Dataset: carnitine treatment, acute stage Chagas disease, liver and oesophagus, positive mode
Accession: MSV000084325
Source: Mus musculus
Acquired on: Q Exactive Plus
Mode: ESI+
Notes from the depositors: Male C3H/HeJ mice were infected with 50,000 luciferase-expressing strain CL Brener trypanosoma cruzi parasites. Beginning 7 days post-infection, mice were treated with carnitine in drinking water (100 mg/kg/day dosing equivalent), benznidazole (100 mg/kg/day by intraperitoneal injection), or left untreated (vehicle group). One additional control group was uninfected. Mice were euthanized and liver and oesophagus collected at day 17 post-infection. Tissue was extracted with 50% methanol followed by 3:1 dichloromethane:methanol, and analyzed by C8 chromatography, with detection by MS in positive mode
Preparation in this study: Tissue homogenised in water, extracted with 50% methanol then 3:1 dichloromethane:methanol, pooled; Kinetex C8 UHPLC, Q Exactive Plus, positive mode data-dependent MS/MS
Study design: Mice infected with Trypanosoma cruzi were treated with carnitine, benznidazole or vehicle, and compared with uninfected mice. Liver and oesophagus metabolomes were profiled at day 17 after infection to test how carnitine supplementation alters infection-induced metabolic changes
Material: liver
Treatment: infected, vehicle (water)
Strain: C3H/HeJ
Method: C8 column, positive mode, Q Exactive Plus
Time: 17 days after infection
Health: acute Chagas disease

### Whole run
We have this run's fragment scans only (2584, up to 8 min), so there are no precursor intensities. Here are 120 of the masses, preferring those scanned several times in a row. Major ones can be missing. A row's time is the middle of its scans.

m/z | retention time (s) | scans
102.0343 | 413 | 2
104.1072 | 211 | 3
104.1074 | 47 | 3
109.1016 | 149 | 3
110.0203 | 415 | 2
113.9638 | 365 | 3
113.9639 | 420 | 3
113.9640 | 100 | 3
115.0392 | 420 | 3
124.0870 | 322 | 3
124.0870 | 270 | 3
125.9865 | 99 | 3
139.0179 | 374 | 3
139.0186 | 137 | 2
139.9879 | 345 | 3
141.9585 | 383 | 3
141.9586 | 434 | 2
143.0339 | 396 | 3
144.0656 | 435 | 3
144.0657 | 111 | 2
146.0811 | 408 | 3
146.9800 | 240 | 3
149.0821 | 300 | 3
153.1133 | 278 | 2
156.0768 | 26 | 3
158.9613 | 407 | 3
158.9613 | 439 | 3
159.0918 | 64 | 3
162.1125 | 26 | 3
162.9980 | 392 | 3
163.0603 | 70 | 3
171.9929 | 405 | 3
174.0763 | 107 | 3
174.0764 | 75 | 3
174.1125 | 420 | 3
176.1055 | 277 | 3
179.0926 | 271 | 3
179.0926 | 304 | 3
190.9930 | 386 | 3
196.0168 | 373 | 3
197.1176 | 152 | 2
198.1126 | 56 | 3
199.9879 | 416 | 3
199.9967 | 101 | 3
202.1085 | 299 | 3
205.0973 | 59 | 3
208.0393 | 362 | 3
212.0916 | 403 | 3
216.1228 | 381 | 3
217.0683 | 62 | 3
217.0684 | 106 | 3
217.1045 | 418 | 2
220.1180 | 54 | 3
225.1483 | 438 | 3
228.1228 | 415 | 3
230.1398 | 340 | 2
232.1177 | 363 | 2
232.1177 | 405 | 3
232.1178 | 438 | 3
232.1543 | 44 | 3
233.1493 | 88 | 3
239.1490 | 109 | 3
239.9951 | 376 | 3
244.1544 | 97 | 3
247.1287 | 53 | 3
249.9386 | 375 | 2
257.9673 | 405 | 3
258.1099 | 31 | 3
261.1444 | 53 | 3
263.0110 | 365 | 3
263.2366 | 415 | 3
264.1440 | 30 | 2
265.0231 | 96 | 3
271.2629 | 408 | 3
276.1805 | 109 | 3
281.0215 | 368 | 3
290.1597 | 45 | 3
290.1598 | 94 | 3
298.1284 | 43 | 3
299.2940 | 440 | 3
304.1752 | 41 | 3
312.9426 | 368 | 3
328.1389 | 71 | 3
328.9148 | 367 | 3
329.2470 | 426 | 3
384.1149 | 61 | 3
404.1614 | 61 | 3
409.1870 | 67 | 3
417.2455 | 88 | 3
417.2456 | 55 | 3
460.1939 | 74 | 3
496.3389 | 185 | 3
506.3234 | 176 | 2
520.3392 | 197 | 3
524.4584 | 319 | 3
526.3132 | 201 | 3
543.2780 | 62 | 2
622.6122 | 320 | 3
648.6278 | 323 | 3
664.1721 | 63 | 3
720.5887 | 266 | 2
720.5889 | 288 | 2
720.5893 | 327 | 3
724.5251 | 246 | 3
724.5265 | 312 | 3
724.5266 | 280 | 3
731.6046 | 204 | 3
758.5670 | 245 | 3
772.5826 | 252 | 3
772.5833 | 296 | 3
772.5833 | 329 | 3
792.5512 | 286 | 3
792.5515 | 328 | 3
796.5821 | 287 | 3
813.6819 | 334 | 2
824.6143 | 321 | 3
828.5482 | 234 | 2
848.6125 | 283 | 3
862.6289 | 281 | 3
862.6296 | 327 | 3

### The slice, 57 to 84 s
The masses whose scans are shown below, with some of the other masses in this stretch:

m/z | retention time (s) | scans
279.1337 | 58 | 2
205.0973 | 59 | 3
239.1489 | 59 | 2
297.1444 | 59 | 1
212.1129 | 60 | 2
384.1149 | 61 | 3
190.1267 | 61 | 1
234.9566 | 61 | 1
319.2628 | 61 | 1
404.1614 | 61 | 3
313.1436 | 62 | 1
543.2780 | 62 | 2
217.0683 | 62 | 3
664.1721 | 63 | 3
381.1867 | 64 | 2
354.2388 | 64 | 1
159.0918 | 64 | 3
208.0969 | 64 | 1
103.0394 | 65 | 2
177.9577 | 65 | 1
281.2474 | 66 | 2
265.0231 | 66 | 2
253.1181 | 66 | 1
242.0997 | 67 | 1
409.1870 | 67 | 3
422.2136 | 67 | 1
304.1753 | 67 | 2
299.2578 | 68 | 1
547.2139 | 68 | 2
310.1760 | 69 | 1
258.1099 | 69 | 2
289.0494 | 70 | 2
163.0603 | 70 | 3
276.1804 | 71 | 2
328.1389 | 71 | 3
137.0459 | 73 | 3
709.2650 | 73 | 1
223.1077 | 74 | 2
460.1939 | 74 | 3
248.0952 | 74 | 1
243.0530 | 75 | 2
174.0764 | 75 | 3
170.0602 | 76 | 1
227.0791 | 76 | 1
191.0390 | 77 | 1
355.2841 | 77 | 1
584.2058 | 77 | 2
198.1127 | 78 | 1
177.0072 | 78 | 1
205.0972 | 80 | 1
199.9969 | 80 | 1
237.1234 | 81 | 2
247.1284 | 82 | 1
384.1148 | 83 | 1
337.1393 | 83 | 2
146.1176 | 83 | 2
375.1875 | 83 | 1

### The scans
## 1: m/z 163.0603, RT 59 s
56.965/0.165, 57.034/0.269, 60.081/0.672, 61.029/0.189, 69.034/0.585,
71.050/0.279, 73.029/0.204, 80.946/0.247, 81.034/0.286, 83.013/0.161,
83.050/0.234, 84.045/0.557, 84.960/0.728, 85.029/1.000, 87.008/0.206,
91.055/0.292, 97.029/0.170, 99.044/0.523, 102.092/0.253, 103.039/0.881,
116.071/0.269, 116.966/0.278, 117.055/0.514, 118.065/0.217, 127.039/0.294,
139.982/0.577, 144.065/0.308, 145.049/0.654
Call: Losses from the precursor: H2O to 145.049, CH2O2 to 117.055, C2H4O2 to 103.039, CH2O2 + H2O to 99.044. Low-mass fragments fit 117.055 C5H9O3+, 103.039 C4H7O3+, 97.029 C5H5O2+, 87.008 C3H3O3+, 85.029 C4H5O2+, 84.045 C4H6NO+, 83.050 C5H7O+, 73.029 C3H5O2+, 71.050 C4H7O+, 69.034 C4H5O+, 61.029 C2H5O2+, 57.034 C3H5O+. Possible markers: 85.029 (the acylcarnitine marker), 84.045 (glutamate or glutamine fragment). No formula scored well. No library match.

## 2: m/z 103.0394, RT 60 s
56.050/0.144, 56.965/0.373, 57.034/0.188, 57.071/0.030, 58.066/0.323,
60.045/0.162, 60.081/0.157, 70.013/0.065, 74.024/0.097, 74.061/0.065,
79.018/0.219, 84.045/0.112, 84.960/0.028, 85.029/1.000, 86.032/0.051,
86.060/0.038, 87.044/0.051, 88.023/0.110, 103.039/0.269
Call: Composition C4H7O3+; not identified further. May be an in-source fragment.

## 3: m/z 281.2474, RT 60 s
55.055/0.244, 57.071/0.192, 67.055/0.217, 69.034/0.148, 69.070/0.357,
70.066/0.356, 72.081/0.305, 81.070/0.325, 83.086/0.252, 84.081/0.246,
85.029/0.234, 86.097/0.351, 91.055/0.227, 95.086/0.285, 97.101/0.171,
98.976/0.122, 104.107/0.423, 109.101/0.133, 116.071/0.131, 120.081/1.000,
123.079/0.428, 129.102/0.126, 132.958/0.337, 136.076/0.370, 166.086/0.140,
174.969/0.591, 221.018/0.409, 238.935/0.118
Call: Low-mass fragments fit 109.101 C8H13+, 97.101 C7H13+, 95.086 C7H11+, 85.029 C4H5O2+, 83.086 C6H11+, 81.070 C6H9+, 72.081 C4H10N+, 70.066 C4H8N+, 69.070 C5H9+, 69.034 C4H5O+, 67.055 C5H7+, 57.071 C4H9+, 55.055 C4H7+. Possible markers: 70.066 (proline immonium). No formula scored well. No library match.

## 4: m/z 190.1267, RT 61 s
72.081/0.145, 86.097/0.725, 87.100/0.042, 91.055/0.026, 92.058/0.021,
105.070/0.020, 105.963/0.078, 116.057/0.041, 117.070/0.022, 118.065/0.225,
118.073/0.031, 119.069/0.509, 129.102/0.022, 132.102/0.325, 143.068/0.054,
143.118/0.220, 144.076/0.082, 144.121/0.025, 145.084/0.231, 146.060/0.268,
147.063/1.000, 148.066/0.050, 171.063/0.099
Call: Composition C8H17N2O3+; not identified further. What was isolated is the M+1 isotope of that ion.

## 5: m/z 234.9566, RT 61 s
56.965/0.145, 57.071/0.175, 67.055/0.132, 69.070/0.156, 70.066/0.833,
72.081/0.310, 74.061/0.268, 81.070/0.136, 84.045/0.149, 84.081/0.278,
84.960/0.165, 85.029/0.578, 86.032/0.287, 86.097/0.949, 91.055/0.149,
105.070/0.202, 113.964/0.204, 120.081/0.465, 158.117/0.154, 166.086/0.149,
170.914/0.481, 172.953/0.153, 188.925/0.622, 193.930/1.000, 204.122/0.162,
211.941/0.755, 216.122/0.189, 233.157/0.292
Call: Likely inorganic or metal-containing ion. This scan alone may not settle the call.

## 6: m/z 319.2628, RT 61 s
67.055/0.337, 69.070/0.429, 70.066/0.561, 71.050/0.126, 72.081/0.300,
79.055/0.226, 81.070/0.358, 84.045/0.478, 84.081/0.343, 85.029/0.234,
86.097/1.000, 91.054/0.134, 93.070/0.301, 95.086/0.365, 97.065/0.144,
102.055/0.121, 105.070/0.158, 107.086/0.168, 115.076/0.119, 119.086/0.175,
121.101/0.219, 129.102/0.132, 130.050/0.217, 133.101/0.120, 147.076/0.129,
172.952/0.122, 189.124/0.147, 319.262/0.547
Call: Low-mass fragments fit 133.101 C10H13+, 121.101 C9H13+, 119.086 C9H11+, 107.086 C8H11+, 105.070 C8H9+, 102.055 C4H8NO2+, 97.065 C6H9O+, 95.086 C7H11+, 93.070 C7H9+, 91.054 C7H7+, 86.097 C5H12N+, 85.029 C4H5O2+, 84.081 C5H10N+, 84.045 C4H6NO+, 81.070 C6H9+, 79.055 C6H7+, 72.081 C4H10N+, 71.050 C4H7O+, 70.066 C4H8N+, 69.070 C5H9+, 67.055 C5H7+. Possible markers: 86.097 (leucine or isoleucine immonium), 84.081 (lysine or pipecolate immonium), 84.045 (glutamate or glutamine fragment). No formula scored well. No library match.

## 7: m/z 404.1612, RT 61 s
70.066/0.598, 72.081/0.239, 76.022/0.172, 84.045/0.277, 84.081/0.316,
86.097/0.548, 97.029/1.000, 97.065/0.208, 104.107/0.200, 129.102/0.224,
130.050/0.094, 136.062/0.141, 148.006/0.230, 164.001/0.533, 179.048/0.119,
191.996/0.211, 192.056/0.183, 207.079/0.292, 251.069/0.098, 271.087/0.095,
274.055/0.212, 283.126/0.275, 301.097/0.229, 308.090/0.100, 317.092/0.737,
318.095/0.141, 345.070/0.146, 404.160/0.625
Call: Low-mass fragments fit 130.050 C5H8NO3+, 104.107 C5H14NO+, 97.065 C6H9O+, 97.029 C5H5O2+, 86.097 C5H12N+, 84.081 C5H10N+, 84.045 C4H6NO+, 72.081 C4H10N+, 70.066 C4H8N+. Possible markers: 104.107 (choline), 86.097 (leucine or isoleucine immonium), 84.081 (lysine or pipecolate immonium). No formula scored well. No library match.

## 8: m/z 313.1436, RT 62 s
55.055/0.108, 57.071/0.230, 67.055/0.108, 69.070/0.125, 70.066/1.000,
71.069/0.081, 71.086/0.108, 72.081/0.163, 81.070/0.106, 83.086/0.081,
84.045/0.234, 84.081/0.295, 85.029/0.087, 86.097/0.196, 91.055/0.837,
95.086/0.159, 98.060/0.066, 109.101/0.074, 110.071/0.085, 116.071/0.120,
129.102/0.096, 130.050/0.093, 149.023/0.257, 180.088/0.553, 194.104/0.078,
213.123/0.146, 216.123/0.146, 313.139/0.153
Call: Low-mass fragments fit 116.071 C5H10NO2+, 109.101 C8H13+, 95.086 C7H11+, 91.055 C7H7+, 86.097 C5H12N+, 85.029 C4H5O2+, 84.081 C5H10N+, 84.045 C4H6NO+, 83.086 C6H11+, 81.070 C6H9+, 72.081 C4H10N+, 71.086 C5H11+, 70.066 C4H8N+, 69.070 C5H9+, 67.055 C5H7+, 57.071 C4H9+, 55.055 C4H7+. Possible markers: 91.055 (benzyl or tropylium), 86.097 (leucine or isoleucine immonium), 84.081 (lysine or pipecolate immonium). No formula scored well. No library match.

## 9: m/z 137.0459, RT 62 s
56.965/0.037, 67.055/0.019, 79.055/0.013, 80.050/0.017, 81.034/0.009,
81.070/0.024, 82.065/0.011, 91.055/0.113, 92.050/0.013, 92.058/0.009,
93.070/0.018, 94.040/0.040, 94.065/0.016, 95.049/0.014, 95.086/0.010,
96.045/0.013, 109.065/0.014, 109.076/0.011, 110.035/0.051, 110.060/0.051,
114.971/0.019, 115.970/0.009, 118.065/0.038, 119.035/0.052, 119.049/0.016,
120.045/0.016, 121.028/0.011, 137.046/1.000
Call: Likely formula C5H4N4O ([M+H]+, ion C5H5N4O+).

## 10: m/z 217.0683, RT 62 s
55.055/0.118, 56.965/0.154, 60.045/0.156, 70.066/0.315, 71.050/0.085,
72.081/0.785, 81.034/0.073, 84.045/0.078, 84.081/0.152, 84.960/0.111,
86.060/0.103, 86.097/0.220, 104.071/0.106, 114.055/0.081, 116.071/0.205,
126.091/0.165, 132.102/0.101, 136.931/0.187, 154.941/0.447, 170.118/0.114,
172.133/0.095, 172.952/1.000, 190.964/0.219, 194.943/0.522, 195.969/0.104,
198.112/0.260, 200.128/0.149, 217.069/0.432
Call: Low-mass fragments fit 114.055 C5H8NO2+, 86.060 C4H8NO+, 84.045 C4H6NO+, 81.034 C5H5O+, 71.050 C4H7O+, 70.066 C4H8N+, 60.045 C2H6NO+, 55.055 C4H7+. Possible markers: 70.066 (proline immonium). No formula scored well. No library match.

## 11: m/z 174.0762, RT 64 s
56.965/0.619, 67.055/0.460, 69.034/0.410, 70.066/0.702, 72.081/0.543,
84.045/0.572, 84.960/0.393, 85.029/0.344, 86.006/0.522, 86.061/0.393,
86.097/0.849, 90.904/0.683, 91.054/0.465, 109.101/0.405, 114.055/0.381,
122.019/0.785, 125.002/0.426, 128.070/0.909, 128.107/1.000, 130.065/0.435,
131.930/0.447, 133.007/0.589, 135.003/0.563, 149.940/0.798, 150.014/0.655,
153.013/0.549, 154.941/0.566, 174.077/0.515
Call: Tentative composition C7H12NO4+. This scan alone may not settle the call.

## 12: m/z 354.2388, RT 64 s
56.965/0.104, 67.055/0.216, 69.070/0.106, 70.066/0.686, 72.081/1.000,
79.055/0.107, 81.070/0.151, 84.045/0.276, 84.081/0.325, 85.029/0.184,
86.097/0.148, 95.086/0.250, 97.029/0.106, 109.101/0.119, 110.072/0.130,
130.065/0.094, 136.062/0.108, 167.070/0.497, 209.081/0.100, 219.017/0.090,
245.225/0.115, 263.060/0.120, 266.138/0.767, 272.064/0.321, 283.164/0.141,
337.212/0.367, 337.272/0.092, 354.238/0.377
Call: Tentative composition C18H32N3O4+.
Chance of each structure for C18H31N3O4 [M+H]+:
  COc1cc(CCC(=O)NCCCNCCCCN)cc(OC)c1O (in silico) (0.16)
  not listed (0.84)
Assigned peaks:
  354.238 precursor
  337.212 C18H29N2O4+
  283.164 C14H23N2O4+
  266.138 C14H20NO4+
  209.081 C11H13O4+
  167.070 C9H11O3+
  136.062 C4H10NO4+
  130.065 C9H8N+
  110.072 C5H8N3+
  109.101 C8H13+
  97.029 C5H5O2+
  95.086 C7H11+
  86.097 C5H12N+
  85.029 C4H5O2+
  84.081 C5H10N+
  84.045 C4H6NO+
  81.070 C6H9+
  79.055 C6H7+
  72.081 C4H10N+
  70.066 C4H8N+
  69.070 C5H9+
  67.055 C5H7+

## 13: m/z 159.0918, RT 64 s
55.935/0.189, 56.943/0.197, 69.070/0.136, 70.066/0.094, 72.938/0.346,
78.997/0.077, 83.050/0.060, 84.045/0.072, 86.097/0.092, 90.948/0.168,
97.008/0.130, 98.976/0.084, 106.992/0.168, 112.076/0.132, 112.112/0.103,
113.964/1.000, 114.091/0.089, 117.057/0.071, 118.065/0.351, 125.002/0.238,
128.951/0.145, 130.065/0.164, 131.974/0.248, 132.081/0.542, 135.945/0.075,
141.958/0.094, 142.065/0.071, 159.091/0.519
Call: Composition C10H11N2+; not identified further. This scan alone may not settle the call. Much of the strong signal is not assigned to this ion.

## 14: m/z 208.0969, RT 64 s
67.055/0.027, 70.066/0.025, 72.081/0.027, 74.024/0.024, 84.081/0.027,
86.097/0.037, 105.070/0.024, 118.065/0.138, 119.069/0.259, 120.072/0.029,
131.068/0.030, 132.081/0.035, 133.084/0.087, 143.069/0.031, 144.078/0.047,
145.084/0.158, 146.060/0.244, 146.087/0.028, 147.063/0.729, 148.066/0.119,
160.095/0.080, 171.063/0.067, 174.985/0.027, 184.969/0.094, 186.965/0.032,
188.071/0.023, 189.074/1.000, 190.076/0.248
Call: Tentative composition C11H14NO3+. This spectrum alone may not be enough to confirm it. Much of the strong signal is not assigned to this ion.

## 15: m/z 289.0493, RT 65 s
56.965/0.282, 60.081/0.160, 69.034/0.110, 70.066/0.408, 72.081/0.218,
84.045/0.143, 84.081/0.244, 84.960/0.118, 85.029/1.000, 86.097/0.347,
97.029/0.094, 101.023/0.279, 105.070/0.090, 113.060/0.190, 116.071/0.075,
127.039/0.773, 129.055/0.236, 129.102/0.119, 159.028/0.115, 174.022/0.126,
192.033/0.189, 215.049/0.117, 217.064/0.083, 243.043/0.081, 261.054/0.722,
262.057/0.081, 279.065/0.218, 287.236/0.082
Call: Losses from the precursor: C2H2O3 to 215.049. Ranked ion formulas (unconfirmed): C10H13N2O6S+, score 0.61. The first would be C10H12N2O6S as [M+H]+. If C10H13N2O6S+: assigned ions: 261.054 C9H13N2O5S+, 243.043 C9H11N2O4S+, 217.064 C8H13N2O3S+, 215.049 C8H11N2O3S+, 192.033 C6H10NO4S+, 174.022 C6H8NO3S+, 129.055 C6H9O3+, 127.039 C6H7O3+, 116.071 C5H10NO2+, 113.060 C6H9O2+, 105.070 C8H9+, 101.023 C4H5O3+, 97.029 C5H5O2+, 85.029 C4H5O2+, 84.081 C5H10N+, 84.045 C4H6NO+, 72.081 C4H10N+, 70.066 C4H8N+, 69.034 C4H5O+. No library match.

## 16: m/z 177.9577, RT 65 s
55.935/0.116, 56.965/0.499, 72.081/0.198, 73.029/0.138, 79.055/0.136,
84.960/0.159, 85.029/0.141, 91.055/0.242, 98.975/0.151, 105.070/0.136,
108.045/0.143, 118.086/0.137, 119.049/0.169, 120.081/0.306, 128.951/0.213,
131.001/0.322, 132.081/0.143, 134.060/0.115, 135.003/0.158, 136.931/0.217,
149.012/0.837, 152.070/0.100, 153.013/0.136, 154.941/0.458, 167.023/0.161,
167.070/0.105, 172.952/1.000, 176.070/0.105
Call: Likely metal adduct ion.

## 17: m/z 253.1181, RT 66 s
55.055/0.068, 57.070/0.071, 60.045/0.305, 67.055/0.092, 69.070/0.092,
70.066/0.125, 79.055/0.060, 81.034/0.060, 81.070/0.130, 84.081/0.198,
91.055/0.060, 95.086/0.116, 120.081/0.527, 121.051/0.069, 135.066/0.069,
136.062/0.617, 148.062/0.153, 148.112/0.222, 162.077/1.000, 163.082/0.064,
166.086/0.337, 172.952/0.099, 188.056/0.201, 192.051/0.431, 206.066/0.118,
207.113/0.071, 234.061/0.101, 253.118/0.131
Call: [M+H]+ of C12H16N2O4; a weak lead is Ser-phe, NC(CO)C(=O)NC(Cc1ccccc1)C(=O)O or something close to it. Likely class: Carboxylic acids and derivatives.
Assigned peaks:
  253.118 precursor
  207.113 C11H15N2O2+
  166.086 C9H12NO2+
  162.077 C6H12NO4+
  148.112 C10H14N+
  135.066 C5H11O4+
  120.081 C8H10N+
  95.086 C7H11+
  91.055 C7H7+
  84.081 C5H10N+
  81.070 C6H9+
  81.034 C5H5O+
  79.055 C6H7+
  70.066 C4H8N+
  69.070 C5H9+
  67.055 C5H7+
  60.045 C2H6NO+
  57.070 C4H9+
  55.055 C4H7+

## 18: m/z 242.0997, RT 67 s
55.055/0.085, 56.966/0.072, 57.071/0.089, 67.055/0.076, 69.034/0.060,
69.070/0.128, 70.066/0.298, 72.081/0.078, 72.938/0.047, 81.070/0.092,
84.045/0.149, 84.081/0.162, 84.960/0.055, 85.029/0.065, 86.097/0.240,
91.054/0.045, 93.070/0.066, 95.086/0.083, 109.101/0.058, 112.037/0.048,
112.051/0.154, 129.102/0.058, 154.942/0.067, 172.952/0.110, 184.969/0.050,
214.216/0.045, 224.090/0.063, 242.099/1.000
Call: Likely formula C9H17NO5 ([M+Na]+, ion C9H17NNaO5+).
Chance of each structure for C9H17NO5 [M+Na]+:
  pantothenic acid, CC(C)(CO)C(O)C(=O)NCCC(=O)O (0.18)
  not listed (0.82)
Assigned peaks:
  242.099 precursor
  224.090 C9H15NNaO4+
  112.037 C3H7NNaO2+
  109.101 C8H13+
  95.086 C7H11+
  93.070 C7H9+
  91.054 C7H7+
  86.097 C5H12N+
  85.029 C4H5O2+
  84.081 C5H10N+
  84.045 C4H6NO+
  81.070 C6H9+
  72.081 C4H10N+
  70.066 C4H8N+
  69.070 C5H9+
  69.034 C4H5O+
  67.055 C5H7+
  57.071 C4H9+
  55.055 C4H7+

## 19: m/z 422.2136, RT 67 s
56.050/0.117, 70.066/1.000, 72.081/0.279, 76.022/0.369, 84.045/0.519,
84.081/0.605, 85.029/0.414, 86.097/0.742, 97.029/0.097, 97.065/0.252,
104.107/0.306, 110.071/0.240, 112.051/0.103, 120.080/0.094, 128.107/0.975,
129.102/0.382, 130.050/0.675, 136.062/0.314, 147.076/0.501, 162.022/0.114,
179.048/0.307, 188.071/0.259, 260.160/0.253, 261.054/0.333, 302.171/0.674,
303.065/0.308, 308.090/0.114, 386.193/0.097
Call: Losses from the precursor: C6H10O5 to 260.160. Low-mass fragments fit 147.076 C5H11N2O3+, 130.050 C5H8NO3+, 120.080 C8H10N+, 104.107 C5H14NO+, 97.065 C6H9O+, 97.029 C5H5O2+, 86.097 C5H12N+, 85.029 C4H5O2+, 84.081 C5H10N+, 84.045 C4H6NO+, 72.081 C4H10N+, 70.066 C4H8N+, 56.050 C3H6N+. Possible markers: 104.107 (choline), 86.097 (leucine or isoleucine immonium), 84.081 (lysine or pipecolate immonium). No formula scored well. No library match.

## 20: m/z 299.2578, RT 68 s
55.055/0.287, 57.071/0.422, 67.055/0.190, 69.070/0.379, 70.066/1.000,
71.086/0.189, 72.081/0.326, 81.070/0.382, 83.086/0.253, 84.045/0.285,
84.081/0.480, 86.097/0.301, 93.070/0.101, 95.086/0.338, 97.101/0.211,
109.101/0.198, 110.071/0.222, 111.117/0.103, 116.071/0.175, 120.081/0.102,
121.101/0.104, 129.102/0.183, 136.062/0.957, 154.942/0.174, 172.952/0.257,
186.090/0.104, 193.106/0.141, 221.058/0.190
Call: Low-mass fragments fit 111.117 C8H15+, 109.101 C8H13+, 97.101 C7H13+, 95.086 C7H11+, 93.070 C7H9+, 86.097 C5H12N+, 84.081 C5H10N+, 84.045 C4H6NO+, 83.086 C6H11+, 81.070 C6H9+, 72.081 C4H10N+, 71.086 C5H11+, 70.066 C4H8N+, 69.070 C5H9+, 67.055 C5H7+, 57.071 C4H9+, 55.055 C4H7+. Possible markers: 86.097 (leucine or isoleucine immonium), 84.081 (lysine or pipecolate immonium), 84.045 (glutamate or glutamine fragment). No formula scored well. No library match.

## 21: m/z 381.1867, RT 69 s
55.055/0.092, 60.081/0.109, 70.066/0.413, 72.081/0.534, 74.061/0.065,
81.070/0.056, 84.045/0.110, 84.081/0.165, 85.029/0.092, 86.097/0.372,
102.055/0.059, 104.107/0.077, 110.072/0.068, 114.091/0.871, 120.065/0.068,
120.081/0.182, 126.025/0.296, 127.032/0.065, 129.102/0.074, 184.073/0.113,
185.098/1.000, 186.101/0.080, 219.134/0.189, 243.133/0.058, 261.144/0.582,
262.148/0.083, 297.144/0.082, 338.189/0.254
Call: Tentative composition C15H29N2O9+. This spectrum alone may not be enough to confirm it.
Assigned peaks:
  297.144 C14H21N2O5+
  261.144 C11H21N2O5+
  219.134 C9H19N2O4+
  129.102 C6H13N2O+
  120.081 C8H10N+
  120.065 C4H10NO3+
  114.091 C6H12NO+
  104.107 C5H14NO+
  102.055 C4H8NO2+
  86.097 C5H12N+
  85.029 C4H5O2+
  84.081 C5H10N+
  84.045 C4H6NO+
  81.070 C6H9+
  74.061 C3H8NO+
  72.081 C4H10N+
  70.066 C4H8N+
  60.081 C3H10N+
  55.055 C4H7+

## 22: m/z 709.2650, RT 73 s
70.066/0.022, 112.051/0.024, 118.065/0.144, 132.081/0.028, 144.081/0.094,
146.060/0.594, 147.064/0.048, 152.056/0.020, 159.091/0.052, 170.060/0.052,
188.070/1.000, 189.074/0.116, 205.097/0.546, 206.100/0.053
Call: Low-mass fragments fit 159.091 C10H11N2+, 144.081 C10H10N+, 118.065 C8H8N+. No formula scored well. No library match.

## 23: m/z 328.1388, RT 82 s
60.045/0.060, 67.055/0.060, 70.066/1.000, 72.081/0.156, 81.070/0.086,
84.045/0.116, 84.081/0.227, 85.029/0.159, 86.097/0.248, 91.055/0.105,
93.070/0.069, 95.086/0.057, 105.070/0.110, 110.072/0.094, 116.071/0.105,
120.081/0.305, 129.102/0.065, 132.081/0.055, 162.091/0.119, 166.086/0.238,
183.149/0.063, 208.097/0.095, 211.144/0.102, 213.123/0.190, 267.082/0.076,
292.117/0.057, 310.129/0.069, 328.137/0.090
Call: Likely formula C15H21NO7 ([M+H]+, ion C15H22NO7+).
Chance of each structure for C15H21NO7 [M+H]+:
  O=CC(NC(Cc1ccccc1)C(=O)O)C(O)C(O)C(O)CO (0.22)
  O=C(O)C(Cc1ccccc1)NC1OC(CO)C(O)C(O)C1O (in silico) (0.08)
  not listed (0.70)
Assigned peaks:
  328.137 precursor
  310.129 C15H20NO6+
  292.117 C15H18NO5+
  208.097 C11H14NO3+
  166.086 C9H12NO2+
  162.091 C10H12NO+
  132.081 C9H10N+
  120.081 C8H10N+
  116.071 C5H10NO2+
  105.070 C8H9+
  95.086 C7H11+
  93.070 C7H9+
  91.055 C7H7+
  86.097 C5H12N+
  85.029 C4H5O2+
  84.081 C5H10N+
  84.045 C4H6NO+
  81.070 C6H9+
  72.081 C4H10N+
  70.066 C4H8N+
  67.055 C5H7+
  60.045 C2H6NO+

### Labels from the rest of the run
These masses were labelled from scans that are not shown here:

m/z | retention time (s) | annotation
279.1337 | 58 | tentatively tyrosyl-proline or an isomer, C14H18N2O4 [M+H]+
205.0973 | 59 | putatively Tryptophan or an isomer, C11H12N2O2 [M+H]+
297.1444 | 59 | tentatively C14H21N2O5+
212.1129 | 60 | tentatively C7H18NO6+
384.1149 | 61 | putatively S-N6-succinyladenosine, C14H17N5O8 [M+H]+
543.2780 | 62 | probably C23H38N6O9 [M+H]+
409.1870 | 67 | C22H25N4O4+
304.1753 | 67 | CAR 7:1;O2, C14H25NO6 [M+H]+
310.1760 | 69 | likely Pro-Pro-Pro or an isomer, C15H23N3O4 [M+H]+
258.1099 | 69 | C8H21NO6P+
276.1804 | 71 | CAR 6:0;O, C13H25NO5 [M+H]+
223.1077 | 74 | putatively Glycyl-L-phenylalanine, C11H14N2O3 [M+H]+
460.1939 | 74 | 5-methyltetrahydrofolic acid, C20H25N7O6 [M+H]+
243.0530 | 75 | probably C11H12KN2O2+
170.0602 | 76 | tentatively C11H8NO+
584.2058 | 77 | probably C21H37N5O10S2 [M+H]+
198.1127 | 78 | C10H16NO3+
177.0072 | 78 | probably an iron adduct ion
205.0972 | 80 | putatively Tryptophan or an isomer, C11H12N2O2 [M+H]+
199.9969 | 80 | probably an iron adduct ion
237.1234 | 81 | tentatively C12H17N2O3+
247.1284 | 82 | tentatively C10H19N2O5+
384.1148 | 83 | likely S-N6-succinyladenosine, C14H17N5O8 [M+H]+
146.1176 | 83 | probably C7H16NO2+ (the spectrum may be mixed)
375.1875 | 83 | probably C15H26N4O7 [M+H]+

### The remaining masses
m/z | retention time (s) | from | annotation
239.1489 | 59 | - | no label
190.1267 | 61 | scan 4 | perhaps an isotope peak of C8H17N2O3+
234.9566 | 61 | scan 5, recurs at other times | probably an inorganic or metal-containing ion (perhaps background, or a peak's tail)
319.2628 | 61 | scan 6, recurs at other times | no label (perhaps background, or a peak's tail)
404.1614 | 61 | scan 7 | no label
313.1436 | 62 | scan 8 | no label
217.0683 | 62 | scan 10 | no label
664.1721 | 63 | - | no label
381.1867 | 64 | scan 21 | tentatively C15H29N2O9+
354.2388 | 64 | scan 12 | tentatively C18H32N3O4+
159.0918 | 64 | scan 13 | probably C10H11N2+ (the spectrum may be mixed)
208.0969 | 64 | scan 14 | tentatively C11H14NO3+ (the spectrum may be mixed)
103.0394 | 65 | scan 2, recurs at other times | probably C4H7O3+ (perhaps background, or a peak's tail)
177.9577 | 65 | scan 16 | probably a metal adduct ion
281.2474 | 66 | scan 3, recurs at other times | no label (perhaps background, or a peak's tail)
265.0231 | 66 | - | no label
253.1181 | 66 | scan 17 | tentatively Ser-phe or an isomer, C12H16N2O4 [M+H]+
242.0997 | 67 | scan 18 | probably C9H17NO5 [M+Na]+
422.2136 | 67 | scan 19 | no label
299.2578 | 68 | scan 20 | no label
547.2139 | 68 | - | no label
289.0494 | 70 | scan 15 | no label
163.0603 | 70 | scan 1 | no label
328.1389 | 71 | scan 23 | probably C15H21NO7 [M+H]+
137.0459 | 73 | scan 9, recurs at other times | probably C5H4N4O [M+H]+ (perhaps background, or a peak's tail)
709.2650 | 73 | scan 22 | no label
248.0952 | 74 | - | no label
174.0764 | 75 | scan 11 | tentatively C7H12NO4+
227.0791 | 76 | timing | probably [M+Na]+ of the molecule that gives 205.0972 (putatively Tryptophan or an isomer)
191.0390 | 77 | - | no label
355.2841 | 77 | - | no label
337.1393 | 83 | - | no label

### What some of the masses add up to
- At 80 s, 2 masses probably come from one molecule, putatively Tryptophan or an isomer (C11H12N2O2): 205.0972 [M+H]+ and 227.0791 [M+Na]+.